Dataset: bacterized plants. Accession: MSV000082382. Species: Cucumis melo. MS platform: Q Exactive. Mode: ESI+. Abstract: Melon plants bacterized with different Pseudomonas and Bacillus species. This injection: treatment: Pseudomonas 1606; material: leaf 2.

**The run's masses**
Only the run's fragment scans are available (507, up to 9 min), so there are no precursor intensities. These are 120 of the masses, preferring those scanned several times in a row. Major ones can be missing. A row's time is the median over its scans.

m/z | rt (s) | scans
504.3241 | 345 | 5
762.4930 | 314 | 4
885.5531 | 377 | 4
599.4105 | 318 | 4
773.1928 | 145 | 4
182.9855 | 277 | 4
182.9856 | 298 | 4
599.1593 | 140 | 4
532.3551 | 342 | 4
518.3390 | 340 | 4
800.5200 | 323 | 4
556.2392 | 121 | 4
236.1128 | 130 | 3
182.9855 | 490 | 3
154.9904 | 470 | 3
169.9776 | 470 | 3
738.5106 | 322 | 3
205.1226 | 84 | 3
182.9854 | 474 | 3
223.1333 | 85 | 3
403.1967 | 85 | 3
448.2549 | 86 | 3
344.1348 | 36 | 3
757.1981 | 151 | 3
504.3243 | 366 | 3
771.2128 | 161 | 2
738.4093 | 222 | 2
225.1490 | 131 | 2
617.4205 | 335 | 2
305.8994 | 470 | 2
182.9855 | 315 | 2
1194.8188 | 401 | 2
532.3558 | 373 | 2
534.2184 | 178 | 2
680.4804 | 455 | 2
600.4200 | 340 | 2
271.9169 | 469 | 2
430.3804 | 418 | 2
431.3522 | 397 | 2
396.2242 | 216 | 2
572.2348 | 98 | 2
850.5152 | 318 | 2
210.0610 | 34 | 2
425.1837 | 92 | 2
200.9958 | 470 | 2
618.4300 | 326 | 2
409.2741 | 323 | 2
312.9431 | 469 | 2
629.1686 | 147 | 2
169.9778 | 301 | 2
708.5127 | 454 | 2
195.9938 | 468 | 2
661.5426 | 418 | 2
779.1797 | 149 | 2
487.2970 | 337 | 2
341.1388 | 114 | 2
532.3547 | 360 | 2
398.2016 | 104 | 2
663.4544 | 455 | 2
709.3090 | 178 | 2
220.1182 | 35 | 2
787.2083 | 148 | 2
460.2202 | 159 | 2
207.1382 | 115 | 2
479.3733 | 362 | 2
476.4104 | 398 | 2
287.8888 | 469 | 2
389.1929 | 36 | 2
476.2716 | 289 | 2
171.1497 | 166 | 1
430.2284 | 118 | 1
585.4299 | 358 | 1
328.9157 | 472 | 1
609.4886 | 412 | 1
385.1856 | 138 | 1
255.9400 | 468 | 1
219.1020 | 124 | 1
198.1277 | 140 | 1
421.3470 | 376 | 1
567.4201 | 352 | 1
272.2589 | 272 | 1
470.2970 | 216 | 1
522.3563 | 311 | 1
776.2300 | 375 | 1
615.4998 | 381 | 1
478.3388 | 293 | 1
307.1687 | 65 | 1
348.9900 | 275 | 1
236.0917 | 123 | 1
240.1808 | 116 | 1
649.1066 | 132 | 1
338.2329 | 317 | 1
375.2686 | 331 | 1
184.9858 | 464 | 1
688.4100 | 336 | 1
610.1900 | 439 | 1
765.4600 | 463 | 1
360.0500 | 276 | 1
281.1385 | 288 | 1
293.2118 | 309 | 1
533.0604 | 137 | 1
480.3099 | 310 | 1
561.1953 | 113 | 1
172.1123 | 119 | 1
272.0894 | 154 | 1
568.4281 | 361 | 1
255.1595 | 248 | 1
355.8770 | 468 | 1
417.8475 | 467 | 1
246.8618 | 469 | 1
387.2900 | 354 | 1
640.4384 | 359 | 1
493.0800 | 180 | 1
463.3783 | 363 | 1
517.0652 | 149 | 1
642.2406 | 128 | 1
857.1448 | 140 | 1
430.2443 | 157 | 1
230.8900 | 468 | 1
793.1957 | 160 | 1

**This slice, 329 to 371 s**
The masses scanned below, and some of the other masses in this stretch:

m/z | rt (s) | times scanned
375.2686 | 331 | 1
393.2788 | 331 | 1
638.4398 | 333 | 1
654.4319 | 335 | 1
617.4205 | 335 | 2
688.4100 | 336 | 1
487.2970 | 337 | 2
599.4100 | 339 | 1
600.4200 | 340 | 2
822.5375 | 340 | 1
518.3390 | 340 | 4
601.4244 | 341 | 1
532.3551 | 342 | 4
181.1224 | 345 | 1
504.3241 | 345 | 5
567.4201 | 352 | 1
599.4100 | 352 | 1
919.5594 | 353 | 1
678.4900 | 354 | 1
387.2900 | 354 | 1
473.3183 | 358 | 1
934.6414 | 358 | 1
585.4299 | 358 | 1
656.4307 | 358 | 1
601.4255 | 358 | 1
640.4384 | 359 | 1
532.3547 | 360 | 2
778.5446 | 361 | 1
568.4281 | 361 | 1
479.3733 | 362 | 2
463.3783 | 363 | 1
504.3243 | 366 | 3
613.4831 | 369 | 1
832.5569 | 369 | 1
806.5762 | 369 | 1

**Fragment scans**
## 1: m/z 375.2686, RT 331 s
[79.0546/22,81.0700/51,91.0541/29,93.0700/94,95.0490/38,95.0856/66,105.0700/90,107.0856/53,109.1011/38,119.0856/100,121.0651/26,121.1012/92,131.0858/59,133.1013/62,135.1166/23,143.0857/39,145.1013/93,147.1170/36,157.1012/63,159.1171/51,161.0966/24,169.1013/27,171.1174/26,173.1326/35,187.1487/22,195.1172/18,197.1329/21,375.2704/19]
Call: Tentative composition C27H35O+. Confidence 0.74.
Peak formulas, by exact mass:
  79.0546: C6H7+
  81.0700: C6H9+
  91.0541: C7H7+
  93.0700: C7H9+
  95.0490: C6H7O+
  95.0856: C7H11+
  105.0700: C8H9+
  107.0856: C8H11+
  109.1011: C8H13+
  119.0856: C9H11+
  121.0651: C8H9O+
  121.1012: C9H13+
  131.0858: C10H11+
  133.1013: C10H13+
  135.1166: C10H15+
  143.0857: C11H11+
  145.1013: C11H13+
  147.1170: C11H15+
  157.1012: C12H13+
  159.1171: C12H15+
  161.0966: C11H13O+
  169.1013: C13H13+
  171.1174: C13H15+
  173.1326: C13H17+
  187.1487: C14H19+
  195.1172: C15H15+
  197.1329: C15H17+
  375.2704: C27H35O+ precursor
Candidates, with the chance of each:
  0.13 3-hydroxy-10'-apo-alpha-carotenal, CC(C=CC=O)=CC=CC=C(C)C=CC=C(C)C=CC1C(C)=CC(O)CC1(C)C as [M+H-H2O]+
  0.09 CC(C=CC=O)=CC=CC=C(C)C=CC=C(C)C=CC1C(C)=CC=CC1(C)C as [M+H]+ (in silico)
  0.78 other

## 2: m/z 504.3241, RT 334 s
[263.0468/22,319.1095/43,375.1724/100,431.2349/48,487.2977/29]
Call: Tentatively CC(C)(C)c1cc2c(c(C(C)(C)C)c1)OP(=O)(O)Oc1c(cc(C(C)(C)C)cc1C(C)(C)C)C2 (C29H43O4P, [M+NH4]+). Confidence 0.63.
Peak formulas, by exact mass:
  263.0468: C13H12O4P+
  319.1095: C17H20O4P+
  375.1724: C21H28O4P+
  431.2349: C25H36O4P+
  487.2977: C29H44O4P+
Candidates for C29H43O4P [M+NH4]+, with the chance of each:
  0.63 CC(C)(C)c1cc2c(c(C(C)(C)C)c1)OP(=O)(O)Oc1c(cc(C(C)(C)C)cc1C(C)(C)C)C2
  0.37 other

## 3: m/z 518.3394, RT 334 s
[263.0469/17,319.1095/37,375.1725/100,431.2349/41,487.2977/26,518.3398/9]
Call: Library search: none. Tentative formulas, best first: C30H49NO4P+, score 0.29. Precursor loses CH5N to 487.2977.

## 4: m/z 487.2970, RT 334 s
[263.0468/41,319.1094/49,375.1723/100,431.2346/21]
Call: Tentatively CC(C)(C)c1cc2c(c(C(C)(C)C)c1)OP(=O)(O)Oc1c(cc(C(C)(C)C)cc1C(C)(C)C)C2 (C29H43O4P, [M+H]+). Confidence 0.54.
Peak formulas, by exact mass:
  263.0468: C13H12O4P+
  319.1094: C17H20O4P+
  375.1723: C21H28O4P+
  431.2346: C25H36O4P+
Candidates for C29H43O4P [M+H]+, with the chance of each:
  0.54 CC(C)(C)c1cc2c(c(C(C)(C)C)c1)OP(=O)(O)Oc1c(cc(C(C)(C)C)cc1C(C)(C)C)C2
  0.04 CC(C)(C)c1ccc2c(C(C)(C)C)c1Cc1c(C(C)(C)C)ccc(c1C(C)(C)C)OP(=O)(O)O2
  0.04 COP1(=O)Oc2c(cc(C(C)(C)C)cc2C(C)(C)C)-c2cc(C(C)(C)C)cc(C(C)(C)C)c2O1
  0.04 CC(C)(C)c1cc2c(c(C(C)(C)C)c1)Cc1c(cc(C(C)(C)C)cc1C(C)(C)C)OP(=O)(O)O2
  0.34 other

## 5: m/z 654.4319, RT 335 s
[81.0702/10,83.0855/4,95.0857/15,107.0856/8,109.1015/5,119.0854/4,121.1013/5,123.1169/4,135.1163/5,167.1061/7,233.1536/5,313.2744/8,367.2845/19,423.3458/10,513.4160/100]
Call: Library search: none. Tentative formulas, best first: C32H65NO10P+, score 0.08. Low-mass fragments fit 121.1013 C9H13+, 109.1015 C8H13+, 107.0856 C8H11+, 95.0857 C7H11+, 81.0702 C6H9+.

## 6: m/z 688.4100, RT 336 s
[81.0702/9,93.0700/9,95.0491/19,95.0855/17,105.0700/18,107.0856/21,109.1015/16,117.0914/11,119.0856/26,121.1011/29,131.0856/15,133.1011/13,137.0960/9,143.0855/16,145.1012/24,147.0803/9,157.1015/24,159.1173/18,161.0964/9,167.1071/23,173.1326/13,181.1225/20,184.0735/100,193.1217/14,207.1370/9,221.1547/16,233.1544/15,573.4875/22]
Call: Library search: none. Tentative formulas, best first: C38H58NO10+, score 0.11. Low-mass fragments fit 173.1326 C13H17+, 159.1173 C12H15+, 157.1015 C12H13+, 145.1012 C11H13+, 143.0855 C11H11+, 133.1011 C10H13+, 131.0856 C10H11+, 121.1011 C9H13+, 119.0856 C9H11+, 117.0914 C6H13O2+, 109.1015 C8H13+, 107.0856 C8H11+, 105.0700 C8H9+, 95.0855 C7H11+, 93.0700 C7H9+, 81.0702 C6H9+.

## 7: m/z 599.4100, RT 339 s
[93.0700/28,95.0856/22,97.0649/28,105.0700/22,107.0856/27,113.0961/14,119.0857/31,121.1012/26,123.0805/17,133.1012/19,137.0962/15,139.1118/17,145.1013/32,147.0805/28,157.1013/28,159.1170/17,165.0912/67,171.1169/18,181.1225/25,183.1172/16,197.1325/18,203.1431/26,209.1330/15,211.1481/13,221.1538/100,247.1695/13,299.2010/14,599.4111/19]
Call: Tentative composition C40H55O4+. Confidence 0.81.
Peak formulas, by exact mass:
  93.0700: C7H9+
  95.0856: C7H11+
  97.0649: C6H9O+
  105.0700: C8H9+
  107.0856: C8H11+
  113.0961: C7H13O+
  119.0857: C9H11+
  121.1012: C9H13+
  123.0805: C8H11O+
  133.1012: C10H13+
  137.0962: C9H13O+
  139.1118: C9H15O+
  145.1013: C11H13+
  147.0805: C10H11O+
  157.1013: C12H13+
  159.1170: C12H15+
  165.0912: C10H13O2+
  171.1169: C13H15+
  181.1225: C11H17O2+
  183.1172: C14H15+
  197.1325: C15H17+
  203.1431: C14H19O+
  209.1330: C16H17+
  211.1481: C16H19+
  221.1538: C14H21O2+
  247.1695: C16H23O2+
  299.2010: C20H27O2+
  599.4111: C40H55O4+ precursor

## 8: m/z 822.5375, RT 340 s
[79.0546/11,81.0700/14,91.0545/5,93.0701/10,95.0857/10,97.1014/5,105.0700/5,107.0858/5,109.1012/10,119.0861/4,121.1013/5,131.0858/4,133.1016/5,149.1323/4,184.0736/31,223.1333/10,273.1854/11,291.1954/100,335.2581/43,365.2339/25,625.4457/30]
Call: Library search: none. Formula: undetermined. Low-mass fragments fit 133.1016 C10H13+, 121.1013 C9H13+, 109.1012 C8H13+, 107.0858 C8H11+, 97.1014 C7H13+, 95.0857 C7H11+, 93.0701 C7H9+, 81.0700 C6H9+, 79.0546 C6H7+.

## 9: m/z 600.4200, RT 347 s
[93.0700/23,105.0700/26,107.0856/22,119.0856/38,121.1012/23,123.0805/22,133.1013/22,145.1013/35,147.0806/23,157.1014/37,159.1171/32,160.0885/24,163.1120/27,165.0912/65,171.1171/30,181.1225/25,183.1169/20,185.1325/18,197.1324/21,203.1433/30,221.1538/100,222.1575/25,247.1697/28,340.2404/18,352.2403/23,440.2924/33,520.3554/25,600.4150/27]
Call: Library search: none. Formula: undetermined. Low-mass fragments fit 171.1171 C13H15+, 163.1120 C11H15O+, 159.1171 C12H15+, 157.1014 C12H13+, 145.1013 C11H13+, 133.1013 C10H13+, 121.1012 C9H13+, 119.0856 C9H11+, 107.0856 C8H11+, 105.0700 C8H9+, 93.0700 C7H9+.

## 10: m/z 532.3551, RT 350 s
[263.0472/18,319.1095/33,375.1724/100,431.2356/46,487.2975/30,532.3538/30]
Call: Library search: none. Tentative formulas, best first: C31H51NO4P+, score 0.35. Precursor loses C2H7N to 487.2975.

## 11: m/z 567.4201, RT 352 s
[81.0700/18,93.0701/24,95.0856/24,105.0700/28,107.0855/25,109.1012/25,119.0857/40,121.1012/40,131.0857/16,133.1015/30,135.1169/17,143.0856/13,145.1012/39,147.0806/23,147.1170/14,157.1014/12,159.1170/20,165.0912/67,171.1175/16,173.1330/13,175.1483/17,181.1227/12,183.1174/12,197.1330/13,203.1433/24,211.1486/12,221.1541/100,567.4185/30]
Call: C40H55O2+; most likely C40H54O2 as [M+H]+. No structure assigned. Confidence 0.81.
Peak formulas, by exact mass:
  81.0700: C6H9+
  93.0701: C7H9+
  95.0856: C7H11+
  105.0700: C8H9+
  107.0855: C8H11+
  109.1012: C8H13+
  119.0857: C9H11+
  121.1012: C9H13+
  131.0857: C10H11+
  133.1015: C10H13+
  135.1169: C10H15+
  143.0856: C11H11+
  145.1012: C11H13+
  147.0806: C10H11O+
  147.1170: C11H15+
  157.1014: C12H13+
  159.1170: C12H15+
  165.0912: C10H13O2+
  171.1175: C13H15+
  173.1330: C13H17+
  175.1483: C13H19+
  181.1227: C11H17O2+
  183.1174: C14H15+
  197.1330: C15H17+
  203.1433: C14H19O+
  211.1486: C16H19+
  221.1541: C14H21O2+
  567.4185: C40H55O2+ precursor
Candidates for C40H54O2 [M+H]+, with the chance of each:
  0.07 Diatoxanthin, CC(C#CC1=C(C)CC(O)CC1(C)C)=CC=CC(C)=CC=CC=C(C)C=CC=C(C)C=CC1=C(C)CC(O)CC1(C)C
  0.03 CC(C#CC1=C(C)CCCC1(C)C)=CC=CC(C)=CC=CC=C(C)C=CC=C(C)C=CC12OC(CC1(C)C)CC2(C)O (in silico)
  0.90 other

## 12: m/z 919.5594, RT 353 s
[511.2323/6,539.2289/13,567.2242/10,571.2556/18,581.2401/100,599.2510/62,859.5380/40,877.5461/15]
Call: Tentative composition C55H75N4O8+. Confidence 0.63.
Peak formulas, by exact mass:
  539.2289: C31H31N4O5+
  567.2242: C32H31N4O6+
  571.2556: C32H35N4O6+
  581.2401: C33H33N4O6+
  599.2510: C33H35N4O7+
  859.5380: C53H71N4O6+
  877.5461: C53H73N4O7+

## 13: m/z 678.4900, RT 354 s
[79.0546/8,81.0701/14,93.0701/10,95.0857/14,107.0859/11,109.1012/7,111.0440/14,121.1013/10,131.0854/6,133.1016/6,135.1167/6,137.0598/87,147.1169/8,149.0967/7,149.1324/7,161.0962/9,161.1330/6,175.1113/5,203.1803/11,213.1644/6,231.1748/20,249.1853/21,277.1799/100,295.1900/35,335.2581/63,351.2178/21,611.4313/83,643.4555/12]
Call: C39H68NO8+; most likely C39H64O8 as [M+NH4]+. No structure assigned. Confidence 0.81.
Peak formulas, by exact mass:
  79.0546: C6H7+
  81.0701: C6H9+
  93.0701: C7H9+
  95.0857: C7H11+
  107.0859: C8H11+
  109.1012: C8H13+
  111.0440: C6H7O2+
  121.1013: C9H13+
  131.0854: C10H11+
  133.1016: C10H13+
  135.1167: C10H15+
  137.0598: C8H9O2+
  147.1169: C11H15+
  149.0967: C10H13O+
  149.1324: C11H17+
  161.0962: C11H13O+
  161.1330: C12H17+
  175.1113: C12H15O+
  203.1803: C15H23+
  213.1644: C16H21+
  231.1748: C16H23O+
  249.1853: C16H25O2+
  277.1799: C17H25O3+
  295.1900: C17H27O4+
  335.2581: C21H35O3+
  351.2178: C20H31O5+
  611.4313: C38H59O6+
  643.4555: C39H63O7+

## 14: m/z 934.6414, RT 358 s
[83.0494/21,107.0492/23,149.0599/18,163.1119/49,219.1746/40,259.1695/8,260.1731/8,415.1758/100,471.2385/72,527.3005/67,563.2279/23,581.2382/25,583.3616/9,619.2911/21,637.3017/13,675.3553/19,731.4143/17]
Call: Likely CC(C)(C)c1cc(CCC(=O)OCC(CO)(COC(=O)CCc2cc(C(C)(C)C)c(O)c(C(C)(C)C)c2)COC(=O)CCc2cc(C(C)(C)C)c(O)c(C(C)(C)C)c2)cc(C(C)(C)C)c1O (C56H84O10, [M+NH4]+). Confidence 0.74.
Peak formulas, by exact mass:
  83.0494: C5H7O+
  107.0492: C7H7O+ hydroxybenzyl
  149.0599: C9H9O2+
  163.1119: C11H15O+
  219.1746: C15H23O+ (*Cc1cc(C(C)(C)C)c(O)c(C(C)(C)C)c1)
  259.1695: C17H23O2+
  415.1758: C23H27O7+
  471.2385: C27H35O7+
  527.3005: C31H43O7+
  581.2382: C32H37O10+
  583.3616: C35H51O7+
  637.3017: C36H45O10+
Candidates for C56H84O10 [M+NH4]+, with the chance of each:
  0.74 CC(C)(C)c1cc(CCC(=O)OCC(CO)(COC(=O)CCc2cc(C(C)(C)C)c(O)c(C(C)(C)C)c2)COC(=O)CCc2cc(C(C)(C)C)c(O)c(C(C)(C)C)c2)cc(C(C)(C)C)c1O
  0.26 other

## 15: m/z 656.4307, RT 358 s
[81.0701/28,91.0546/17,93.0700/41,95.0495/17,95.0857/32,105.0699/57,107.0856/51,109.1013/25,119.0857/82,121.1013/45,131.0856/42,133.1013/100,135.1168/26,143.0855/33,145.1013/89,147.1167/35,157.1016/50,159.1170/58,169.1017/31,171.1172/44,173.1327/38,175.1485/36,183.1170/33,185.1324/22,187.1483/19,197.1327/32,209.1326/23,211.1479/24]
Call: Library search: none. Tentative formulas, best first: C35H63NO8P+, score 0.31; C42H58NO5+, score 0.16. Low-mass fragments fit 173.1327 C13H17+, 171.1172 C13H15+, 169.1017 C13H13+, 159.1170 C12H15+, 157.1016 C12H13+, 147.1167 C11H15+, 145.1013 C11H13+, 143.0855 C11H11+, 135.1168 C10H15+, 133.1013 C10H13+, 131.0856 C10H11+, 121.1013 C9H13+, 119.0857 C9H11+, 109.1013 C8H13+, 107.0856 C8H11+, 105.0699 C8H9+, 95.0857 C7H11+, 95.0495 C6H7O+, 93.0700 C7H9+, 91.0546 C7H7+, 81.0701 C6H9+.

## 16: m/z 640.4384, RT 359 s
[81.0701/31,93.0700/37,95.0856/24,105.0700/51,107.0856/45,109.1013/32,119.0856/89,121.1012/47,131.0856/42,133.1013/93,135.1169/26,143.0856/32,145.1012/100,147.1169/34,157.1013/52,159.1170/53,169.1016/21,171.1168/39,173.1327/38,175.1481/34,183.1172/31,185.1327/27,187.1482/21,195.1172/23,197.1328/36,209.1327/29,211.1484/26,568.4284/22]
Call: Tentative composition C42H58NO4+. Confidence 0.72.
Peak formulas, by exact mass:
  81.0701: C6H9+
  93.0700: C7H9+
  95.0856: C7H11+
  105.0700: C8H9+
  107.0856: C8H11+
  109.1013: C8H13+
  119.0856: C9H11+
  121.1012: C9H13+
  131.0856: C10H11+
  133.1013: C10H13+
  135.1169: C10H15+
  143.0856: C11H11+
  145.1012: C11H13+
  147.1169: C11H15+
  157.1013: C12H13+
  159.1170: C12H15+
  169.1016: C13H13+
  171.1168: C13H15+
  173.1327: C13H17+
  175.1481: C13H19+
  183.1172: C14H15+
  185.1327: C14H17+
  187.1482: C14H19+
  195.1172: C15H15+
  197.1328: C15H17+
  209.1327: C16H17+
  211.1484: C16H19+
  568.4284: C40H56O2+•

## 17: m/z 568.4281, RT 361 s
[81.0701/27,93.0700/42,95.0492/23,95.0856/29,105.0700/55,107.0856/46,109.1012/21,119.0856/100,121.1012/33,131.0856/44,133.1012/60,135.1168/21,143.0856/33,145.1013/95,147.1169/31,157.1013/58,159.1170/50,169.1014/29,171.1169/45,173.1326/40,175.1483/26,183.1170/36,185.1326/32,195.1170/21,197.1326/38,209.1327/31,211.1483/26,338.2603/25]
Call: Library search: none. Tentative formulas, best first: C36H59NO2P+, score 0.12. Low-mass fragments fit 173.1326 C13H17+, 171.1169 C13H15+, 169.1014 C13H13+, 159.1170 C12H15+, 157.1013 C12H13+, 147.1169 C11H15+, 145.1013 C11H13+, 143.0856 C11H11+, 135.1168 C10H15+, 133.1012 C10H13+, 131.0856 C10H11+, 121.1012 C9H13+, 119.0856 C9H11+, 109.1012 C8H13+, 107.0856 C8H11+, 105.0700 C8H9+, 95.0856 C7H11+, 95.0492 C6H7O+, 93.0700 C7H9+, 81.0701 C6H9+.

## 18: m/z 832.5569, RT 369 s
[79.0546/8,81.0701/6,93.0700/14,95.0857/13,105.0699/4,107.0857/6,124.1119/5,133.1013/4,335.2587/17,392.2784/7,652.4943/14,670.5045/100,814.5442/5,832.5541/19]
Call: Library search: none. Formula: undetermined. Precursor loses C6H10O5 to 670.5045, C6H12O6 to 652.4943. Low-mass fragments fit 107.0857 C8H11+, 95.0857 C7H11+, 93.0700 C7H9+, 81.0701 C6H9+, 79.0546 C6H7+.

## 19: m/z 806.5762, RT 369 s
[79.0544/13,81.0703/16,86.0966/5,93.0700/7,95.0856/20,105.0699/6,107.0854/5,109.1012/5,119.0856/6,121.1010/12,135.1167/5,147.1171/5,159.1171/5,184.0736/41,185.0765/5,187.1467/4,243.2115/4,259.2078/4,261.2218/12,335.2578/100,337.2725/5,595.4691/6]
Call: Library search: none. Formula: undetermined. Low-mass fragments fit 159.1171 C12H15+, 121.1010 C9H13+, 119.0856 C9H11+, 109.1012 C8H13+, 107.0854 C8H11+, 105.0699 C8H9+, 95.0856 C7H11+, 93.0700 C7H9+, 81.0703 C6H9+, 79.0544 C6H7+.

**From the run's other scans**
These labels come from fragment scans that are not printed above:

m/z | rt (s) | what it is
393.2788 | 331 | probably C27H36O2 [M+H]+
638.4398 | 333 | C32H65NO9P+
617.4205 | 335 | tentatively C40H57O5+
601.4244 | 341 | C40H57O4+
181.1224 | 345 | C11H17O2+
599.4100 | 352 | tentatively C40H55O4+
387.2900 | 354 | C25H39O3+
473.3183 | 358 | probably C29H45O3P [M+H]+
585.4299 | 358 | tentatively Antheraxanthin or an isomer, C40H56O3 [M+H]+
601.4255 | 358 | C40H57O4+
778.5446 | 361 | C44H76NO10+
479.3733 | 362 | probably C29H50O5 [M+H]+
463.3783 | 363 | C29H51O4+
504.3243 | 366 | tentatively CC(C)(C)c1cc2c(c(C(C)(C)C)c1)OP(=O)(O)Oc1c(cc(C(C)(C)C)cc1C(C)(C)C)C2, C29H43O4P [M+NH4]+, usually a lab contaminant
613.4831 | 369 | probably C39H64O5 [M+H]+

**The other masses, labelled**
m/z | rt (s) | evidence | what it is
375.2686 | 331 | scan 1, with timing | probably [M+H-H2O]+ of the molecule that gives 393.2788 (C27H36O2)
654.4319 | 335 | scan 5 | unknown
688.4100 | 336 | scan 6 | unknown
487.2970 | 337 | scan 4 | tentatively CC(C)(C)c1cc2c(c(C(C)(C)C)c1)OP(=O)(O)Oc1c(cc(C(C)(C)C)cc1C(C)(C)C)C2, C29H43O4P [M+H]+, usually a lab contaminant
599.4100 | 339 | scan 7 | tentatively C40H55O4+
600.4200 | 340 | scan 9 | unknown
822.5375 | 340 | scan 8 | unknown
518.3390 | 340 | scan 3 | unknown
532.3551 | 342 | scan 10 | unknown
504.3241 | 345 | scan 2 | tentatively CC(C)(C)c1cc2c(c(C(C)(C)C)c1)OP(=O)(O)Oc1c(cc(C(C)(C)C)cc1C(C)(C)C)C2, C29H43O4P [M+NH4]+, usually a lab contaminant
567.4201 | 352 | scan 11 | probably C40H54O2 [M+H]+
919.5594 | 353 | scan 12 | tentatively C55H75N4O8+
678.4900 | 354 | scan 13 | probably C39H64O8 [M+NH4]+
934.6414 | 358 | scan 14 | likely CC(C)(C)c1cc(CCC(=O)OCC(CO)(COC(=O)CCc2cc(C(C)(C)C)c(O)c(C(C)(C)C)c2)COC(=O)CCc2cc(C(C)(C)C)c(O)c(C(C)(C)C)c2)cc(C(C)(C)C)c1O, C56H84O10 [M+NH4]+, usually a lab contaminant
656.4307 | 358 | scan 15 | unknown
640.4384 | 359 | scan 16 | tentatively C42H58NO4+
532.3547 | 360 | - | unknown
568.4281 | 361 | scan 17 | unknown
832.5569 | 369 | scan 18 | unknown
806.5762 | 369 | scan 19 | unknown

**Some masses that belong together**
- At 331 s, 2 masses probably come from one molecule, C27H36O2: 393.2788 [M+H]+ and 375.2686 [M+H-H2O]+.